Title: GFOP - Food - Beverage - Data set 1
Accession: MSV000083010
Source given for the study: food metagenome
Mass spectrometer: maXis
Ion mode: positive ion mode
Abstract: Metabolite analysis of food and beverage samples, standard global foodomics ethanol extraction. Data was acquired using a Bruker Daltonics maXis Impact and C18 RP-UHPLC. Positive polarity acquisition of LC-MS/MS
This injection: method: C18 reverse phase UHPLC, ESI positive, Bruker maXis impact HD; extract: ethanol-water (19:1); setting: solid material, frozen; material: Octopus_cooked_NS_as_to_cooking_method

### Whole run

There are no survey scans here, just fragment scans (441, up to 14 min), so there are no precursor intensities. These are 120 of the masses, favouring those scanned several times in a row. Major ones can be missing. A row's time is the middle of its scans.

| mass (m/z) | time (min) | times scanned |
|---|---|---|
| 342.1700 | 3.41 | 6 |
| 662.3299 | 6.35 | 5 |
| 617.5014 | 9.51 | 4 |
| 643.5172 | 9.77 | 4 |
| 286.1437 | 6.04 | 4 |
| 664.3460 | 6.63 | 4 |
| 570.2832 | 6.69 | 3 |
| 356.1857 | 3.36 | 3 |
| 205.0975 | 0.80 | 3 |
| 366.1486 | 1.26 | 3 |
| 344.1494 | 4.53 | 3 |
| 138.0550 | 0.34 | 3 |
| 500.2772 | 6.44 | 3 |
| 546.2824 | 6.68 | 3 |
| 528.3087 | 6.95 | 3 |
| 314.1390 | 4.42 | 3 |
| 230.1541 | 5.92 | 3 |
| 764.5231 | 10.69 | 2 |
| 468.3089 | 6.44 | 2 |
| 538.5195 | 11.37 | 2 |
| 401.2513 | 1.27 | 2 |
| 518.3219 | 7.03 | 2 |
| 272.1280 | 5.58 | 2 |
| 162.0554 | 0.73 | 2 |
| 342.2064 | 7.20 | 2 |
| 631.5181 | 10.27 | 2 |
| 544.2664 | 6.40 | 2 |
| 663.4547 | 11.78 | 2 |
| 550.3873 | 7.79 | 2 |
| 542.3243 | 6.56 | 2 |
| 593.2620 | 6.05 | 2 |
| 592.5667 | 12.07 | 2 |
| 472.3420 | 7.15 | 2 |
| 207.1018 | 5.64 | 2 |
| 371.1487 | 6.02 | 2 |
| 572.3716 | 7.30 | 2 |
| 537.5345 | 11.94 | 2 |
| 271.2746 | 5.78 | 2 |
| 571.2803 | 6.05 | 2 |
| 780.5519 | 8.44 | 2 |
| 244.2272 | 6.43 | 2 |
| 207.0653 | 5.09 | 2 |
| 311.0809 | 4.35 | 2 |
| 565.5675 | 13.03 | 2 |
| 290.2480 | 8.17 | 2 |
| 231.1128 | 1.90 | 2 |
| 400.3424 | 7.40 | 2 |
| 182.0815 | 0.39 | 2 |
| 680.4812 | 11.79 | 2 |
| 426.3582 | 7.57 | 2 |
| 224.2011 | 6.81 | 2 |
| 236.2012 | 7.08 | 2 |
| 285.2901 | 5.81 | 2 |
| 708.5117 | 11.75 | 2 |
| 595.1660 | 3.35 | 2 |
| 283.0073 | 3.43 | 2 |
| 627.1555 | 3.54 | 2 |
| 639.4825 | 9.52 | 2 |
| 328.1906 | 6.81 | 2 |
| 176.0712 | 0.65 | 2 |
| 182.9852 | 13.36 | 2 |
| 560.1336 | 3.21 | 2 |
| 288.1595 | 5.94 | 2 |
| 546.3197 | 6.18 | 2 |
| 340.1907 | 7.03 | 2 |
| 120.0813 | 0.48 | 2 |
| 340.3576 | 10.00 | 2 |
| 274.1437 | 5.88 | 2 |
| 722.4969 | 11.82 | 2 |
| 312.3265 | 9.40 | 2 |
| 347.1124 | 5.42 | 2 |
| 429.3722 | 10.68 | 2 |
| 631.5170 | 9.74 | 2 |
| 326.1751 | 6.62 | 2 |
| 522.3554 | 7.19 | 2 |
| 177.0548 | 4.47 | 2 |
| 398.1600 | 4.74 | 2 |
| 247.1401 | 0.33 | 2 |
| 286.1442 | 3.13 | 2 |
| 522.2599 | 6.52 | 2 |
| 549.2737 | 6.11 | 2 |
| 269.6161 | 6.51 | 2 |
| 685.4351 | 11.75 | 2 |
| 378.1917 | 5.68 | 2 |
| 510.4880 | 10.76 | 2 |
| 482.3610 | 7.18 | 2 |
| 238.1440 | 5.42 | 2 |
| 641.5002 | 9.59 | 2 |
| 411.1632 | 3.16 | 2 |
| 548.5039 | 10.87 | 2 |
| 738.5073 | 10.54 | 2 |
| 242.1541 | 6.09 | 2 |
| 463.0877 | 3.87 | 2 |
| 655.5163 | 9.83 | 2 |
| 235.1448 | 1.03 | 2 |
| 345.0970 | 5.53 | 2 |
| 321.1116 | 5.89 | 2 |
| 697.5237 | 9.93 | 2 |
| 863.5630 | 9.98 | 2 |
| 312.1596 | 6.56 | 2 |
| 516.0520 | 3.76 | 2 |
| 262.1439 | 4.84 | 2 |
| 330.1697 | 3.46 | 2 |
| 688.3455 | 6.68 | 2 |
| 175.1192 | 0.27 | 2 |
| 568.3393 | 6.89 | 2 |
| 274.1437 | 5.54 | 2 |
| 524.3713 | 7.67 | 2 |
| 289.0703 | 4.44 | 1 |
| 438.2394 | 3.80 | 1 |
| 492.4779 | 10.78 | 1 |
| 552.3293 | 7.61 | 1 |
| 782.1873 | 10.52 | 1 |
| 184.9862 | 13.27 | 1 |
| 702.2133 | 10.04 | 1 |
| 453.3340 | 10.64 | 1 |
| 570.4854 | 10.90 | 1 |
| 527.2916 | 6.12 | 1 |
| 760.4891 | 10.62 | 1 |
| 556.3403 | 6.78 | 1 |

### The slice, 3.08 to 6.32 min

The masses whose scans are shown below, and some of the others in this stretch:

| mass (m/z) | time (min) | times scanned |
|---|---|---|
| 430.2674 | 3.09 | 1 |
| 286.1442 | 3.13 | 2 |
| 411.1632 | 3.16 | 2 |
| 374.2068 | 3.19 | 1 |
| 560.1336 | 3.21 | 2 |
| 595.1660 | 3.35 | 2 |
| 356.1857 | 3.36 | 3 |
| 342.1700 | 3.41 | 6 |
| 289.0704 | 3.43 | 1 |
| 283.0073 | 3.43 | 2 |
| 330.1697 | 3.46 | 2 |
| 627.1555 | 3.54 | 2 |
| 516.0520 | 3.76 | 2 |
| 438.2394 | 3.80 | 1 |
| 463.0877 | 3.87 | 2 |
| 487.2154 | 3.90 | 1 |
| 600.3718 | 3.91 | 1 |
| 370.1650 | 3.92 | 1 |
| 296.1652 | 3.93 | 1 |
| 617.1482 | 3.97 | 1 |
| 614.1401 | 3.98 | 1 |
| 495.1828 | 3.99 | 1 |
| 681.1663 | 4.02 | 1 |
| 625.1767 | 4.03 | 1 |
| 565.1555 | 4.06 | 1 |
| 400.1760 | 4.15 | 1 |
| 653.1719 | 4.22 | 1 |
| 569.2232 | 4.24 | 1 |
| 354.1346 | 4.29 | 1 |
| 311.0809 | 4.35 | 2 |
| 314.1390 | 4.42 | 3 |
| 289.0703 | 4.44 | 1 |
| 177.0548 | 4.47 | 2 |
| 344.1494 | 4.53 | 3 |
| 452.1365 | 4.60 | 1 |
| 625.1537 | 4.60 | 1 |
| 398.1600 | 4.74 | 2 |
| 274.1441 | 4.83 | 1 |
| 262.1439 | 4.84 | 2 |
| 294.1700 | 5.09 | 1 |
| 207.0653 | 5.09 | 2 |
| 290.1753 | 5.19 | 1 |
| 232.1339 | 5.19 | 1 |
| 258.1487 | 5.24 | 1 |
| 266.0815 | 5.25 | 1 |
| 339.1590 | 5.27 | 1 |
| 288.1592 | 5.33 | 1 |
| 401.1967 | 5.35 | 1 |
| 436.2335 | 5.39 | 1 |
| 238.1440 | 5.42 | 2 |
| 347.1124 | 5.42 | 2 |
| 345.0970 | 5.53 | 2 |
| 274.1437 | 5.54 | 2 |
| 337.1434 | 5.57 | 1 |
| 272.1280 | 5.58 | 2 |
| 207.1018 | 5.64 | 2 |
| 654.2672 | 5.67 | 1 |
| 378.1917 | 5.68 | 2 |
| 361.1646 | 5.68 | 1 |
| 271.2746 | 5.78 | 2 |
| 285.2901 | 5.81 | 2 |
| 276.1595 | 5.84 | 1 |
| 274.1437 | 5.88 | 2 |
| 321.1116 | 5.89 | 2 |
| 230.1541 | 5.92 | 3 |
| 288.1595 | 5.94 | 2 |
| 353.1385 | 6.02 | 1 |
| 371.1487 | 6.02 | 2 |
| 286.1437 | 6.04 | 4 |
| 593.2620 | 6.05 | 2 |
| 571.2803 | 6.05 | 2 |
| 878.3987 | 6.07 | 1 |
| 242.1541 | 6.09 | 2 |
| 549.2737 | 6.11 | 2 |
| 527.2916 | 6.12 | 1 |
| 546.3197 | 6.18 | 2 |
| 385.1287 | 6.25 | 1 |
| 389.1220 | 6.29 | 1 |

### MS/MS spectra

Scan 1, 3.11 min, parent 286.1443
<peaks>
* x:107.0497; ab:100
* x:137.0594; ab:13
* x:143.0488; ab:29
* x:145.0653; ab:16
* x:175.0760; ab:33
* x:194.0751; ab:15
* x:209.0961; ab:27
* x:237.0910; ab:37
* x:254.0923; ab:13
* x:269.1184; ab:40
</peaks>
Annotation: Coclaurine, C17H19NO3, [M+H]+, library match (level 2). SMILES c1c2c(cc(O)c1OC)C(Cc1ccc(O)cc1)NCC2. Compound class: Organoheterocyclic compounds > Isoquinolines and derivatives.
Peak formulas, by exact mass: 107.0497 C7H7O+ hydroxybenzyl; 137.0594 C8H9O2+; 143.0488 C10H7O+; 145.0653 C10H9O+; 175.0760 C11H11O2+; 209.0961 C15H13O+ (loss of C2H7NO2); 237.0910 C16H13O2+; 269.1184 C17H17O3+ (loss of NH3)

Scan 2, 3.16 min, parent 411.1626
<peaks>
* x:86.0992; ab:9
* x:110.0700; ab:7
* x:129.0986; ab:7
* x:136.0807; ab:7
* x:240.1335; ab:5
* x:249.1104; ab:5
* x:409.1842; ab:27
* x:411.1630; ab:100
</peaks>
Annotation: Tentative composition C18H28NaO9+. This scan alone may not settle the call.

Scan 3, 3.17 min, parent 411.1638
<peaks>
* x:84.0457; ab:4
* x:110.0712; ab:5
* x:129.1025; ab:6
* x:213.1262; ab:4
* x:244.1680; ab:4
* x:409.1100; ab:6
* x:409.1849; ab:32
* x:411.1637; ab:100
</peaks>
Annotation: Low-mass fragments fit 129.1025 C6H13N2O+, 110.0712 C5H8N3+. Possible markers: 110.0712 (histidine immonium).

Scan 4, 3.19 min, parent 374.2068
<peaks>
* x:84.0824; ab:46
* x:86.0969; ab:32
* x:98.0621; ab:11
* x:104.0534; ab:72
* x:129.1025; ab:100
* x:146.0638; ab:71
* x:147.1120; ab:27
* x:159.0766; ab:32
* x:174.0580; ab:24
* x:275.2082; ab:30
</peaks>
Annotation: Tentative composition C20H28N3O4+. This ion alone may not settle the call. Much of the strong signal is not assigned to this ion.

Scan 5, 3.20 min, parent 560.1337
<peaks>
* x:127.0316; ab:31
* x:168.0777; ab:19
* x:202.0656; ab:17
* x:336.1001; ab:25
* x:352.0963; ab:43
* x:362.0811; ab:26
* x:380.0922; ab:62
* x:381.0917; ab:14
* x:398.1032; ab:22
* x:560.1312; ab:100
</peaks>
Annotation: No confident match or formula.

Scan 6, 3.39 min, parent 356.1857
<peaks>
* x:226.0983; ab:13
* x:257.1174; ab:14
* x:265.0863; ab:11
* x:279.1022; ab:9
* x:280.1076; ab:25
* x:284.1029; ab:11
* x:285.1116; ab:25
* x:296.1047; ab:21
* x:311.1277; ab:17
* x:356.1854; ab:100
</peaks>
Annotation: The ion is C21H26NO4+.

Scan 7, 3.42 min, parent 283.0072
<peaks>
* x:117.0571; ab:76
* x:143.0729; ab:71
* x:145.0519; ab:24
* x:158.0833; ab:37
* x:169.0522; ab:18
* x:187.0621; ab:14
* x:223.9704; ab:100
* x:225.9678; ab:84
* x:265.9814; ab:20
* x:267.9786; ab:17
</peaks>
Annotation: Ion C11H12BrN2O2+, likely [M+H]+ of C11H11BrN2O2; structure open. Likely class: Indoles and derivatives.
Candidates for C11H11BrN2O2 [M+H]+, with the chance of each: 5-Bromo-tryptophan, NC(Cc1c[nH]c2ccc(Br)cc12)C(=O)O, p=46%; 2-amino-3-(6-bromo-1H-indol-3-yl)propanoic acid, NC(Cc1c[nH]c2cc(Br)ccc12)C(=O)O, p=16%; not listed, p=38%
Peak formulas, by exact mass: 117.0571 C8H7N+•; 143.0729 C10H9N+•; 145.0519 C9H7NO+•; 158.0833 C10H10N2+•; 169.0522 C11H7NO+•; 223.9704 C9H7BrNO+ (loss of C2H5NO); 265.9814 C11H9BrNO2+ (loss of NH3)

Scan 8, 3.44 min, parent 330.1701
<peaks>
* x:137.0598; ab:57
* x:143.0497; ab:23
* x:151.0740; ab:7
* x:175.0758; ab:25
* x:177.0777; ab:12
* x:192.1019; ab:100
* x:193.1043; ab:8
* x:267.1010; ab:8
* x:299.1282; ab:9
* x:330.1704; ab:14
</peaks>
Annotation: Neutral formula C19H23NO4 ([M+H]+); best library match Reticuline, SMILES COc1ccc(CC2c3cc(O)c(OC)cc3CCN2C)cc1O. (Isoquinolines and derivatives).
Peak formulas, by exact mass: 137.0598 C8H9O2+ from *Cc1ccc(OC)c(O)c1; 143.0497 C10H7O+; 175.0758 C11H11O2+; 192.1019 C11H14NO2+ from *C1c2cc(O)c(OC)cc2CCN1C; 299.1282 C18H19O4+ (loss of CH5N); 330.1704 C19H24NO4+ precursor

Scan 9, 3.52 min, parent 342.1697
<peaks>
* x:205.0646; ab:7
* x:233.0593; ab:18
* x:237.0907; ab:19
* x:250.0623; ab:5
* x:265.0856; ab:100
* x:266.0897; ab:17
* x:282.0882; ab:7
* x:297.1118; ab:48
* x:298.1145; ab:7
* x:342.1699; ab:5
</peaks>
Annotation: The ion is C20H24NO4+. Likely class: Aporphines.
Peak formulas, by exact mass: 237.0907 C16H13O2+; 265.0856 C17H13O3+; 297.1118 C18H17O4+ (loss of C2H7N); 342.1699 C20H24NO4+ precursor

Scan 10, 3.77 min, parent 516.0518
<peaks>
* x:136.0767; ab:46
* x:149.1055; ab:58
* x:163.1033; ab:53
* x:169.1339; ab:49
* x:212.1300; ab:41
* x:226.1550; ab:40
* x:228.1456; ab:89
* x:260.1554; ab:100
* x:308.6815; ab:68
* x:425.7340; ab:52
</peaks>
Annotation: Low-mass fragments fit 169.1339 C9H17N2O+, 136.0767 C8H10NO+. Possible markers: 136.0767 (tyrosine immonium).

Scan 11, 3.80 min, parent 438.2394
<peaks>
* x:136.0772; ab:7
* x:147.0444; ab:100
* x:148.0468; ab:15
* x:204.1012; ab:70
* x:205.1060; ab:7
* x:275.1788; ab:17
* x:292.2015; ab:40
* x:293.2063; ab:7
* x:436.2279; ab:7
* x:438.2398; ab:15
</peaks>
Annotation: [M+H]+ of C25H31N3O4, probably Dicoumaroyl Spermidine, O=C(C=Cc1ccc(O)cc1)NCCCCNCCCNC(=O)C=Cc1ccc(O)cc1.
Candidates for C25H31N3O4 [M+H]+, with the chance of each: Dicoumaroyl Spermidine, O=C(C=Cc1ccc(O)cc1)NCCCCNCCCNC(=O)C=Cc1ccc(O)cc1, p=78%; O=C1CC(c2ccc(O)cc2)NCCCN(C(=O)C=Cc2ccc(O)cc2)CCCCN1, p=7%; not listed, p=15%
Peak formulas, by exact mass: 147.0444 C9H7O2+ coumaroyl acylium; 292.2015 C16H26N3O2+; 438.2398 C25H32N3O4+ precursor

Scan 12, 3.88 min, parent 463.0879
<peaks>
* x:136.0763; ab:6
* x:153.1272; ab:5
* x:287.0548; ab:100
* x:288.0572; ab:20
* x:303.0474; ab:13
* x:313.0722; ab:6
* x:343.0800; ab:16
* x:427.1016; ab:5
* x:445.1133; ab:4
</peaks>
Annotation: The ion is C21H19O12+. Likely class: Flavonoids. This scan alone may not settle the call.
Candidates, with the chance of each: O=C(O)C1OC(Oc2cc3c(O)cc(O)cc3[o+]c2-c2ccc(O)c(O)c2)C(O)C(O)C1O as [M]+, p=9%; O=C(O)C1OC(Oc2cc(O)c3cc(O)c(-c4ccc(O)c(O)c4)[o+]c3c2)C(O)C(O)C1O as [M]+, p=5%; Luteolin 7-glucuronide, O=C(O)C1OC(Oc2cc(O)c3c(=O)cc(-c4ccc(O)c(O)c4)oc3c2)C(O)C(O)C1O as [M+H]+, p=3%; not listed, p=83%
Peak formulas, by exact mass: 287.0548 C15H11O6+; 313.0722 C17H13O6+

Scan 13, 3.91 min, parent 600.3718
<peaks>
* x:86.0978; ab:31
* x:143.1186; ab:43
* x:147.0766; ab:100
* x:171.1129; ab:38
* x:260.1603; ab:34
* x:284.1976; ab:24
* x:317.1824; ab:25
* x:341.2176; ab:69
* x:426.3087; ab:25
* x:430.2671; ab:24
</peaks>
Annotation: Ion C27H50N7O8+, likely [M+H]+ of C27H49N7O8; structure open.
Candidates for C27H49N7O8 [M+H]+, with the chance of each: CCC(C)C(NC(=O)CNC(=O)CNC(=O)C(N)CC(C)C)C(=O)NC(CC(C)C)C(=O)NC(CCC(N)=O)C(=O)O (in silico), p=12%; CCC(C)C(NC(=O)C(CC(C)C)NC(=O)C(N)CC(N)=O)C(=O)NC(C(=O)NC(CCC(N)=O)C(=O)O)C(C)CC (in silico), p=4%; not listed, p=84%
Peak formulas, by exact mass: 143.1186 C7H15N2O+; 147.0766 C5H11N2O3+; 171.1129 C8H15N2O2+; 260.1603 C11H22N3O4+; 284.1976 C14H26N3O3+; 317.1824 C13H25N4O5+; 341.2176 C15H33O8+; 430.2671 C19H36N5O6+

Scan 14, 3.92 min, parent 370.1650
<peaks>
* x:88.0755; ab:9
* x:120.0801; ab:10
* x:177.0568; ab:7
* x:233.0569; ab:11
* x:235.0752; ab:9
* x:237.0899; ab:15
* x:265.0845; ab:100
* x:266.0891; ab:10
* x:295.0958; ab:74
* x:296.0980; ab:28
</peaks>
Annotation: The ion is C21H24NO5+.

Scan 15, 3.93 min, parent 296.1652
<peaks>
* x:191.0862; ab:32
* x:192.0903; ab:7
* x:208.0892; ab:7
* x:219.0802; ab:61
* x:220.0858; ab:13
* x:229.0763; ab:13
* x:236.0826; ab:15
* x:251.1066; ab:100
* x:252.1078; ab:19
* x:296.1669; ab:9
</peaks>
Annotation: The ion is C19H22NO2+.
Peak formulas, by exact mass: 191.0862 C15H11+; 219.0802 C16H11O+; 251.1066 C17H15O2+ (loss of C2H7N); 296.1669 C19H22NO2+ precursor

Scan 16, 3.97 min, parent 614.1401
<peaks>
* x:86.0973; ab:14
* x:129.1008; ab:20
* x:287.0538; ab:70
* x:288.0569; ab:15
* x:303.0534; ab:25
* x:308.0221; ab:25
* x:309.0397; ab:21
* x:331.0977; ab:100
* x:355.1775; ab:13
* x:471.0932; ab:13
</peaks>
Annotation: Low-mass fragments fit 86.0973 C5H12N+.

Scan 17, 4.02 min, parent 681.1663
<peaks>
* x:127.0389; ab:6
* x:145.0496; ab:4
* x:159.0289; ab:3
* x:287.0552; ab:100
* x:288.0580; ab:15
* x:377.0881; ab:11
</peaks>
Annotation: [M+H]+ of C30H32O18; a weak lead is Luteolin 7-(6''-malonylneohesperidoside), CC1OC(OC2C(Oc3cc(O)c4c(=O)cc(-c5ccc(O)c(O)c5)oc4c3)OC(COC(=O)CC(=O)O)C(O)C2O)C(O)C(O)C1O or something close to it. Likely class: Flavonoids.
Peak formulas, by exact mass: 127.0389 C6H7O3+; 287.0552 C15H11O6+; 377.0881 C18H17O9+

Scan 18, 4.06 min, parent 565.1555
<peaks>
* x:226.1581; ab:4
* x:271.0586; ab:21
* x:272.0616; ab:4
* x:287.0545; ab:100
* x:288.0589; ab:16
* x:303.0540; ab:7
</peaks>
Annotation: [M+H]+ of C26H28O14; a weak lead is Apiin, O=c1cc(-c2ccc(O)cc2)oc2cc(OC3OC(CO)C(O)C(O)C3OC3OCC(O)(CO)C3O)cc(O)c12 or something close to it.
Candidates for C26H28O14 [M+H]+, with the chance of each: Apiin, O=c1cc(-c2ccc(O)cc2)oc2cc(OC3OC(CO)C(O)C(O)C3OC3OCC(O)(CO)C3O)cc(O)c12, p=47%; not listed, p=53%
Peak formulas, by exact mass: 287.0545 C15H11O6+

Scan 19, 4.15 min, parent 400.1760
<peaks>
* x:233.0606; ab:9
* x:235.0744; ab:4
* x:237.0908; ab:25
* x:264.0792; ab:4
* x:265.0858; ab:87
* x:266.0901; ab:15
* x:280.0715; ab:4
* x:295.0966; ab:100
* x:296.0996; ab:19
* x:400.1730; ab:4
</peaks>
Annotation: Tentative composition C22H26NO6+.
Peak formulas, by exact mass: 237.0908 C16H13O2+; 265.0858 C17H13O3+; 295.0966 C18H15O4+; 400.1730 C22H26NO6+ precursor

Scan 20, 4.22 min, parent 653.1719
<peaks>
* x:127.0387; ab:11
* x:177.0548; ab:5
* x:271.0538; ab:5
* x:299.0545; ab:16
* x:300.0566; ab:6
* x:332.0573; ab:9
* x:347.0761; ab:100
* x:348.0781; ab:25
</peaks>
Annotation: The ion is C29H33O17+.
Peak formulas, by exact mass: 127.0387 C6H7O3+; 177.0548 C10H9O3+; 299.0545 C16H11O6+; 347.0761 C17H15O8+

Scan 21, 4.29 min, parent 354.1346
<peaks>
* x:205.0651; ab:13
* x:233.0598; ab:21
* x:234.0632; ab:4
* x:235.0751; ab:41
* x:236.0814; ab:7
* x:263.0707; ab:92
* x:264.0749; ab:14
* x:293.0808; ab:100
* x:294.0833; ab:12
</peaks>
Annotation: Tentative composition C20H20NO5+.
Peak formulas, by exact mass: 205.0651 C15H9O+; 233.0598 C16H9O2+; 235.0751 C16H11O2+; 263.0707 C17H11O3+ (loss of C3H9NO2); 293.0808 C18H13O4+ (loss of C2H7NO)

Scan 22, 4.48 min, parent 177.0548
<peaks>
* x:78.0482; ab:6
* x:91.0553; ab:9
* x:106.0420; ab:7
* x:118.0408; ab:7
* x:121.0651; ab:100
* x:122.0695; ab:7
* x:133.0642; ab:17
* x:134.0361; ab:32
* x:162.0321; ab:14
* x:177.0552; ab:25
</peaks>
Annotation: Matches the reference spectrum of herniarin. Formula C10H8O3, ion [M+H]+, structure c1cc2ccc(OC)cc2oc1=O. (Phenylpropanoids and polyketides / Coumarins and derivatives).
Peak formulas, by exact mass: 91.0553 C7H7+ (loss of C3H2O3); 121.0651 C8H9O+ (loss of C2O2); 133.0642 C9H9O+ (loss of CO2); 134.0361 C8H6O2+•; 162.0321 C9H6O3+•; 177.0552 C10H9O3+ precursor

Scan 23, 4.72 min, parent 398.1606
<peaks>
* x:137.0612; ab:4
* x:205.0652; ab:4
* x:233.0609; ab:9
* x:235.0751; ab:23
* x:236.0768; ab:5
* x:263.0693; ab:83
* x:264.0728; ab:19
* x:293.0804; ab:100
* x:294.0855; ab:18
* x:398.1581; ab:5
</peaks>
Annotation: The ion is C22H24NO6+.
Peak formulas, by exact mass: 233.0609 C16H9O2+; 235.0751 C16H11O2+; 293.0804 C18H13O4+; 398.1581 C22H24NO6+ precursor

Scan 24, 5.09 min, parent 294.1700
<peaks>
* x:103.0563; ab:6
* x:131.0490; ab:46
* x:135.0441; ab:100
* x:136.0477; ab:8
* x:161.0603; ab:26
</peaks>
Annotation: The ion is C16H24NO4+. Likely class: Benzodioxoles.
Peak formulas, by exact mass: 131.0490 C9H7O+; 135.0441 C8H7O2+; 161.0603 C10H9O2+

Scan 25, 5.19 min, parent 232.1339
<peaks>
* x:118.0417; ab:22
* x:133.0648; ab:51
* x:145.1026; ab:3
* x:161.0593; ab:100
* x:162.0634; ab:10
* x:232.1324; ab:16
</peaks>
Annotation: The ion is C14H18NO2+. Likely class: Cinnamic acids and derivatives.
Peak formulas, by exact mass: 118.0417 C8H6O+•; 133.0648 C9H9O+ (loss of C5H9NO); 161.0593 C10H9O2+ (loss of C4H9N); 232.1324 C14H18NO2+ precursor

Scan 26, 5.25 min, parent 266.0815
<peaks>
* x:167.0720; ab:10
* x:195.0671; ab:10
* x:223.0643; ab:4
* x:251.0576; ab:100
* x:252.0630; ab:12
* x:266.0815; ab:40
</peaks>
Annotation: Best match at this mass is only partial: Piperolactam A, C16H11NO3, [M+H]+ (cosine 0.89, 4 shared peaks). Candidate ion formulas, none certain: C16H12NO3+ 0.66. Top candidate: [M+H]+ of C16H11NO3.

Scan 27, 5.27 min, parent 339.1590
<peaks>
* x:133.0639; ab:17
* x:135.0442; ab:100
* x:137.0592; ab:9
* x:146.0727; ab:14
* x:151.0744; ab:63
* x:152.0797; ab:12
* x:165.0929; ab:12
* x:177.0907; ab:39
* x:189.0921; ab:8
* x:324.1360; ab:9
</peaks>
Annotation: The ion is C21H23O4+.
Peak formulas, by exact mass: 135.0442 C8H7O2+; 137.0592 C8H9O2+; 146.0727 C10H10O+•; 177.0907 C11H13O2+; 189.0921 C12H13O2+

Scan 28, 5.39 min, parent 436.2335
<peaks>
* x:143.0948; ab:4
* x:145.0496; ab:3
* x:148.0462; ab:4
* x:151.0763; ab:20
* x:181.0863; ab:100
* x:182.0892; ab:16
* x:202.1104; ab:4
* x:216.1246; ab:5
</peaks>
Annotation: Ion C23H34NO7+, likely [M+NH4]+ of C23H30O7; structure open.
Peak formulas, by exact mass: 151.0763 C9H11O2+; 181.0863 C10H13O3+

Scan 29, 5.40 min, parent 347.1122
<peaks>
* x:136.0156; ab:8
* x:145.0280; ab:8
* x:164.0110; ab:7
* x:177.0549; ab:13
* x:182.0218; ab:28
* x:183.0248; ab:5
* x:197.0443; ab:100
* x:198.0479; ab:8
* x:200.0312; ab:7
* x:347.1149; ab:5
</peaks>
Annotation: Ion C18H19O7+, likely [M+H]+ of C18H18O7; structure open. Likely class: Flavonoids.
Candidates for C18H18O7 [M+H]+, with the chance of each: COc1cc(C2CC(=O)c3c(cc(OC)c(OC)c3O)O2)ccc1O (in silico), p=13%; 3',5-Dihydroxy-4',6,7-trimethoxyflavanone, COc1ccc(C2CC(=O)c3c(cc(OC)c(OC)c3O)O2)cc1O, p=7%; Agestricin D, COc1cc(C2CC(=O)c3c(cc(OC)c(O)c3OC)O2)ccc1O, p=5%; not listed, p=75%
Peak formulas, by exact mass: 145.0280 C9H5O2+; 177.0549 C10H9O3+; 182.0218 C8H6O5+•; 197.0443 C9H9O5+; 347.1149 C18H19O7+ precursor

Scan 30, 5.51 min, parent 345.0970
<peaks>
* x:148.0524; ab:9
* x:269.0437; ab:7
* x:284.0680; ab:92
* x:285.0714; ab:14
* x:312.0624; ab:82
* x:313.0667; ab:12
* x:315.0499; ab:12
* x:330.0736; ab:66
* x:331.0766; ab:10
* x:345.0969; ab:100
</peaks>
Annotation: Ion C18H17O7+, likely [M+H]+ of C18H16O7; structure open. Likely class: Flavonoids.
Candidates for C18H16O7 [M+H]+, with the chance of each: Cirsilineol, COc1cc(-c2cc(=O)c3c(O)c(OC)c(OC)cc3o2)ccc1O, p=50%; Eupatorin, COc1ccc(-c2cc(=O)c3c(O)c(OC)c(OC)cc3o2)cc1O, p=31%; not listed, p=19%
Peak formulas, by exact mass: 148.0524 C9H8O2+•; 284.0680 C16H12O5+•; 312.0624 C17H12O6+•; 315.0499 C16H11O7+ (loss of C2H6); 330.0736 C17H14O7+•; 345.0969 C18H17O7+ precursor

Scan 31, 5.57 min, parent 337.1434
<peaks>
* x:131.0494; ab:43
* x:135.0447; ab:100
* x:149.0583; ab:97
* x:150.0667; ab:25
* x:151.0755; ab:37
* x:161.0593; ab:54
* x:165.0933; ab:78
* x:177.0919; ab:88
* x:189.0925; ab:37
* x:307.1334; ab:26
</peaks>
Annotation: The ion is C21H21O4+.
Peak formulas, by exact mass: 131.0494 C9H7O+; 135.0447 C8H7O2+; 151.0755 C9H11O2+; 161.0593 C10H9O2+; 177.0919 C11H13O2+; 307.1334 C20H19O3+ (loss of CH2O)

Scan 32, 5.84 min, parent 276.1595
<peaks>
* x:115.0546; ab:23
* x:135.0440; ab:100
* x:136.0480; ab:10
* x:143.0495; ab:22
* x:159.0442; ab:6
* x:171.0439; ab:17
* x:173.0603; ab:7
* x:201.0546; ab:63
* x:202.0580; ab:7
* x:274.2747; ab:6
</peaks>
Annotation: The ion is C16H22NO3+. Likely class: Benzodioxoles.
Peak formulas, by exact mass: 115.0546 C9H7+; 135.0440 C8H7O2+; 143.0495 C10H7O+; 159.0442 C10H7O2+; 173.0603 C11H9O2+

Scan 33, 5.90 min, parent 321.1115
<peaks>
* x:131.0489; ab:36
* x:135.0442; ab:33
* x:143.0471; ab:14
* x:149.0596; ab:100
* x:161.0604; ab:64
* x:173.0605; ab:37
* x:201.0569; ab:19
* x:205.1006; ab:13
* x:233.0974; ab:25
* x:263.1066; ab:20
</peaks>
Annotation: The ion is C20H17O4+.
Peak formulas, by exact mass: 131.0489 C9H7O+; 135.0442 C8H7O2+; 149.0596 C9H9O2+; 161.0604 C10H9O2+; 173.0605 C11H9O2+; 233.0974 C17H13O+ (loss of C3H4O3); 263.1066 C18H15O2+ (loss of C2H2O2)

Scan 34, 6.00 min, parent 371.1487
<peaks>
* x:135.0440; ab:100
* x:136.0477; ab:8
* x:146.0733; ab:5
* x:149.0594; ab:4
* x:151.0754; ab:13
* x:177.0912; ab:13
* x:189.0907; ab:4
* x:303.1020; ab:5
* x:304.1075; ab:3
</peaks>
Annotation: [M+H]+ of C21H22O6; best candidate, uncertain: Kusunokinin, COc1ccc(CC2COC(=O)C2Cc2ccc3c(c2)OCO3)cc1OC. Likely class: Furanoid lignans.
Candidates for C21H22O6 [M+H]+, with the chance of each: Kusunokinin, COc1ccc(CC2COC(=O)C2Cc2ccc3c(c2)OCO3)cc1OC, p=68%; COc1ccc(CC2COC(=O)C2Cc2cccc3c2OCO3)cc1OC, p=4%; not listed, p=28%
Peak formulas, by exact mass: 135.0440 C8H7O2+; 151.0754 C9H11O2+; 177.0912 C11H13O2+; 189.0907 C12H13O2+; 303.1020 C20H15O3+

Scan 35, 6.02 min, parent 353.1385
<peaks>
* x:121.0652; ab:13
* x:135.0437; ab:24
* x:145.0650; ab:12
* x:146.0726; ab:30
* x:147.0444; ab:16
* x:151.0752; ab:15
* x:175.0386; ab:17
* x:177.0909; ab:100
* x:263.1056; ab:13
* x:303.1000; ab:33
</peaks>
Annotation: Appears at about the same time as scan 34, and the two masses fit one molecule, C21H22O6, as [M+H]+ there and [M+H-H2O]+ here. So this ion is probably C21H21O5+.
Peak formulas, by exact mass: 121.0652 C8H9O+; 135.0437 C8H7O2+; 145.0650 C10H9O+; 146.0726 C10H10O+•; 147.0444 C9H7O2+; 151.0752 C9H11O2+; 175.0386 C10H7O3+; 177.0909 C11H13O2+

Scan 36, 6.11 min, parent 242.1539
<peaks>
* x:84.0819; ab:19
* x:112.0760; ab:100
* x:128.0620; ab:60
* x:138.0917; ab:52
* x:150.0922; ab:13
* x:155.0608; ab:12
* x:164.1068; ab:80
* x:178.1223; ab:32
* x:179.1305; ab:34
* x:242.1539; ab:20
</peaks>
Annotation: The ion is C16H20NO+. Likely class: Piperidines.
Peak formulas, by exact mass: 84.0819 C5H10N+; 112.0760 C6H10NO+; 128.0620 C10H8+•; 138.0917 C8H12NO+; 150.0922 C9H12NO+ (loss of C7H8); 164.1068 C10H14NO+ (loss of C6H6); 178.1223 C11H16NO+ (loss of C5H4); 179.1305 C11H17NO+•; 242.1539 C16H20NO+ precursor

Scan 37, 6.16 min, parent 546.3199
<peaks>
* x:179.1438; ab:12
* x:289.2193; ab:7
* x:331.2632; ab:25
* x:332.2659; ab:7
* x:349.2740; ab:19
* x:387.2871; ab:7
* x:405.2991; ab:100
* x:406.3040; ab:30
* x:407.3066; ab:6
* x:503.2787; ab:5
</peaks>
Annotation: The ion is C27H49NO8P+. Likely class: Glycerophospholipids.
Peak formulas, by exact mass: 179.1438 C12H19O+; 331.2632 C22H35O2+; 349.2740 C22H37O3+; 405.2991 C25H41O4+; 503.2787 C25H44O8P+ (loss of C2H5N)

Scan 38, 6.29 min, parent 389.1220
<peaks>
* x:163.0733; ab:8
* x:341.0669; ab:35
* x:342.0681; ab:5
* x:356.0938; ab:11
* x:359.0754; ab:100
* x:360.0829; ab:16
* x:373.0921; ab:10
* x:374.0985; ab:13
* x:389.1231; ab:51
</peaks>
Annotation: [M+H]+, C20H20O8, COc1ccc(-c2cc(=O)c3c(O)c(OC)c(OC)c(OC)c3o2)cc1OC, 5-Demethylnobiletin [level 2]. Belongs to Phenylpropanoids and polyketides > Flavonoids.
Peak formulas, by exact mass: 341.0669 C18H13O7+; 359.0754 C18H15O8+ (loss of C2H6); 373.0921 C19H17O8+ (loss of CH4); 389.1231 C20H21O8+ precursor

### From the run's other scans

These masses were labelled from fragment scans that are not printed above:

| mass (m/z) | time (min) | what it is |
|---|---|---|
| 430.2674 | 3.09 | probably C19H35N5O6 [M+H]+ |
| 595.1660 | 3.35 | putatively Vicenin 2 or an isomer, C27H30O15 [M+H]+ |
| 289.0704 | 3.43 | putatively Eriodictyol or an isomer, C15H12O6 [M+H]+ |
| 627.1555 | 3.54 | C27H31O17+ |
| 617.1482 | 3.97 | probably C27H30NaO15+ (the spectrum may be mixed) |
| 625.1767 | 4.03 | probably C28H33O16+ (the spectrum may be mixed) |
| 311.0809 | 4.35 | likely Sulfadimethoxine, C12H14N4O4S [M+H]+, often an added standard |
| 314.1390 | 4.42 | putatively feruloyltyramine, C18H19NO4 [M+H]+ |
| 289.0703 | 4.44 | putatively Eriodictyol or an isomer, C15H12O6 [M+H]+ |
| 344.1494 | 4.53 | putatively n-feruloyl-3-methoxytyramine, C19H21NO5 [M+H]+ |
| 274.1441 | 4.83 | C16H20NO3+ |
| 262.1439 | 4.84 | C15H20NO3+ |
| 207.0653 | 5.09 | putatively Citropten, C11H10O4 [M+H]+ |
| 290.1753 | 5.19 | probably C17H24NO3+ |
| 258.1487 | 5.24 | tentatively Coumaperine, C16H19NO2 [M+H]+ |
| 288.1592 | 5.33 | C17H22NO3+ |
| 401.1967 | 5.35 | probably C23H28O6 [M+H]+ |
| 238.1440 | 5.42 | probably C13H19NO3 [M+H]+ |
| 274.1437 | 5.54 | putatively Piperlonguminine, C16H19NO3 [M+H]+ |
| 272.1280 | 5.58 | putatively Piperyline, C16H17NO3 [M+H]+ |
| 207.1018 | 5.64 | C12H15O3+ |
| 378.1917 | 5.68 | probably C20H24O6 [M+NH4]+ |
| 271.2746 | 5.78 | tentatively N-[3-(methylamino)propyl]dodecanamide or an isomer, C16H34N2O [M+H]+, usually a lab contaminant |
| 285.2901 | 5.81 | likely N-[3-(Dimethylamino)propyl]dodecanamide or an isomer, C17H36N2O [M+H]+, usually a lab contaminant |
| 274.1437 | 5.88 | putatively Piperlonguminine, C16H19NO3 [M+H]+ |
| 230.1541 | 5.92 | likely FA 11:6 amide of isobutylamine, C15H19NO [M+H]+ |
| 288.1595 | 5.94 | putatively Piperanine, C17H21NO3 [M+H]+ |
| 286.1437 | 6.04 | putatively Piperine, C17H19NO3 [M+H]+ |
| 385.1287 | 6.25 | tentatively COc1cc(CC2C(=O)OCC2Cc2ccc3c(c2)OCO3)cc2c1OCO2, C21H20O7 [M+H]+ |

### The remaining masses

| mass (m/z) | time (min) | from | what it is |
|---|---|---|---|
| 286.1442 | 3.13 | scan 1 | putatively Coclaurine, C17H19NO3 [M+H]+ |
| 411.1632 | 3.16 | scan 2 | tentatively C18H28NaO9+ |
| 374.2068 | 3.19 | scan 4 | tentatively C20H28N3O4+ (the spectrum may be mixed) |
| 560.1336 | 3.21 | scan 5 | not assigned |
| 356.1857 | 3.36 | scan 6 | probably C21H26NO4+ |
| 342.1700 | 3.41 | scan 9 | C20H24NO4+ |
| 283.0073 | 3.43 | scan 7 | probably C11H11BrN2O2 [M+H]+ |
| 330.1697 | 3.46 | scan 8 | putatively Reticuline, C19H23NO4 [M+H]+ |
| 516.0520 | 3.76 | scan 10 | not assigned |
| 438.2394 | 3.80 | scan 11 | likely Dicoumaroyl Spermidine, C25H31N3O4 [M+H]+ |
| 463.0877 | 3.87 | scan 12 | probably C21H19O12+ |
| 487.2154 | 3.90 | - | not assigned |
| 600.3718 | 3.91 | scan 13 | probably C27H49N7O8 [M+H]+ |
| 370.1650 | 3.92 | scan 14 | probably C21H24NO5+ |
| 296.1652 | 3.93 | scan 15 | C19H22NO2+ |
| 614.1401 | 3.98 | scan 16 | not assigned |
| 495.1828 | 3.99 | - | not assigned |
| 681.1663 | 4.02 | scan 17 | tentatively Luteolin 7-(6''-malonylneohesperidoside) or an isomer, C30H32O18 [M+H]+ |
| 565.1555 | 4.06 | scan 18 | tentatively Apiin or an isomer, C26H28O14 [M+H]+ |
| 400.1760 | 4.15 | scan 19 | tentatively C22H26NO6+ |
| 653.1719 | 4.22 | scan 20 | C29H33O17+ |
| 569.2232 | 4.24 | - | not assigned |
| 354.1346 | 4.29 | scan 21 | tentatively C20H20NO5+ |
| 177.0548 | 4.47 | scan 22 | putatively herniarin, C10H8O3 [M+H]+ |
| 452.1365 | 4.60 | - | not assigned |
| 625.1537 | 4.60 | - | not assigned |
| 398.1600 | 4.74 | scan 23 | C22H24NO6+ |
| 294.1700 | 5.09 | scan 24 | C16H24NO4+ |
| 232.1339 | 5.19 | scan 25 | C14H18NO2+ |
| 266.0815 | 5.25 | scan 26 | not assigned |
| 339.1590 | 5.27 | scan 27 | C21H23O4+ |
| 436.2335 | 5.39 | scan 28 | probably C23H30O7 [M+NH4]+ |
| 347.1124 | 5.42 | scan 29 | probably C18H18O7 [M+H]+ |
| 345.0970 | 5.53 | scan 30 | probably C18H16O7 [M+H]+ |
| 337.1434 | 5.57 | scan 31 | C21H21O4+ |
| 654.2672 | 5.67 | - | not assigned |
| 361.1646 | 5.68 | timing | probably [M+H]+ of the molecule that gives 378.1917 (C20H24O6) |
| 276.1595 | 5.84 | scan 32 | C16H22NO3+ |
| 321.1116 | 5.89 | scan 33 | C20H17O4+ |
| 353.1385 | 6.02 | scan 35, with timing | probably [M+H-H2O]+ of the molecule that gives 371.1487 (tentatively Kusunokinin) |
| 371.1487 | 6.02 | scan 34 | tentatively Kusunokinin, C21H22O6 [M+H]+ |
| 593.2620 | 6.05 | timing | probably [2M+Na]+ of the molecule that gives 286.1437 (putatively Piperine) |
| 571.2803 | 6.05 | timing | probably [2M+H]+ of the molecule that gives 286.1437 (putatively Piperine) |
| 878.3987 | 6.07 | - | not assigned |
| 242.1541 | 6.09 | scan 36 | C16H20NO+ |
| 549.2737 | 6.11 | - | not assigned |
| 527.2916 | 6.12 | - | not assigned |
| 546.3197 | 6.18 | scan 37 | C27H49NO8P+ |
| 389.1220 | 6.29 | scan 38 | putatively 5-Demethylnobiletin, C20H20O8 [M+H]+ |

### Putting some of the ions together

- At 5.68 min, 2 masses probably come from one molecule, C20H24O6: 378.1917 [M+NH4]+ and 361.1646 [M+H]+.
- At 6.02 min, 2 masses probably come from one molecule, tentatively Kusunokinin (C21H22O6): 371.1487 [M+H]+ and 353.1385 [M+H-H2O]+.
- At 6.04 min, 3 masses probably come from one molecule, putatively Piperine (C17H19NO3): 286.1437 [M+H]+, 571.2803 [2M+H]+ and 593.2620 [2M+Na]+.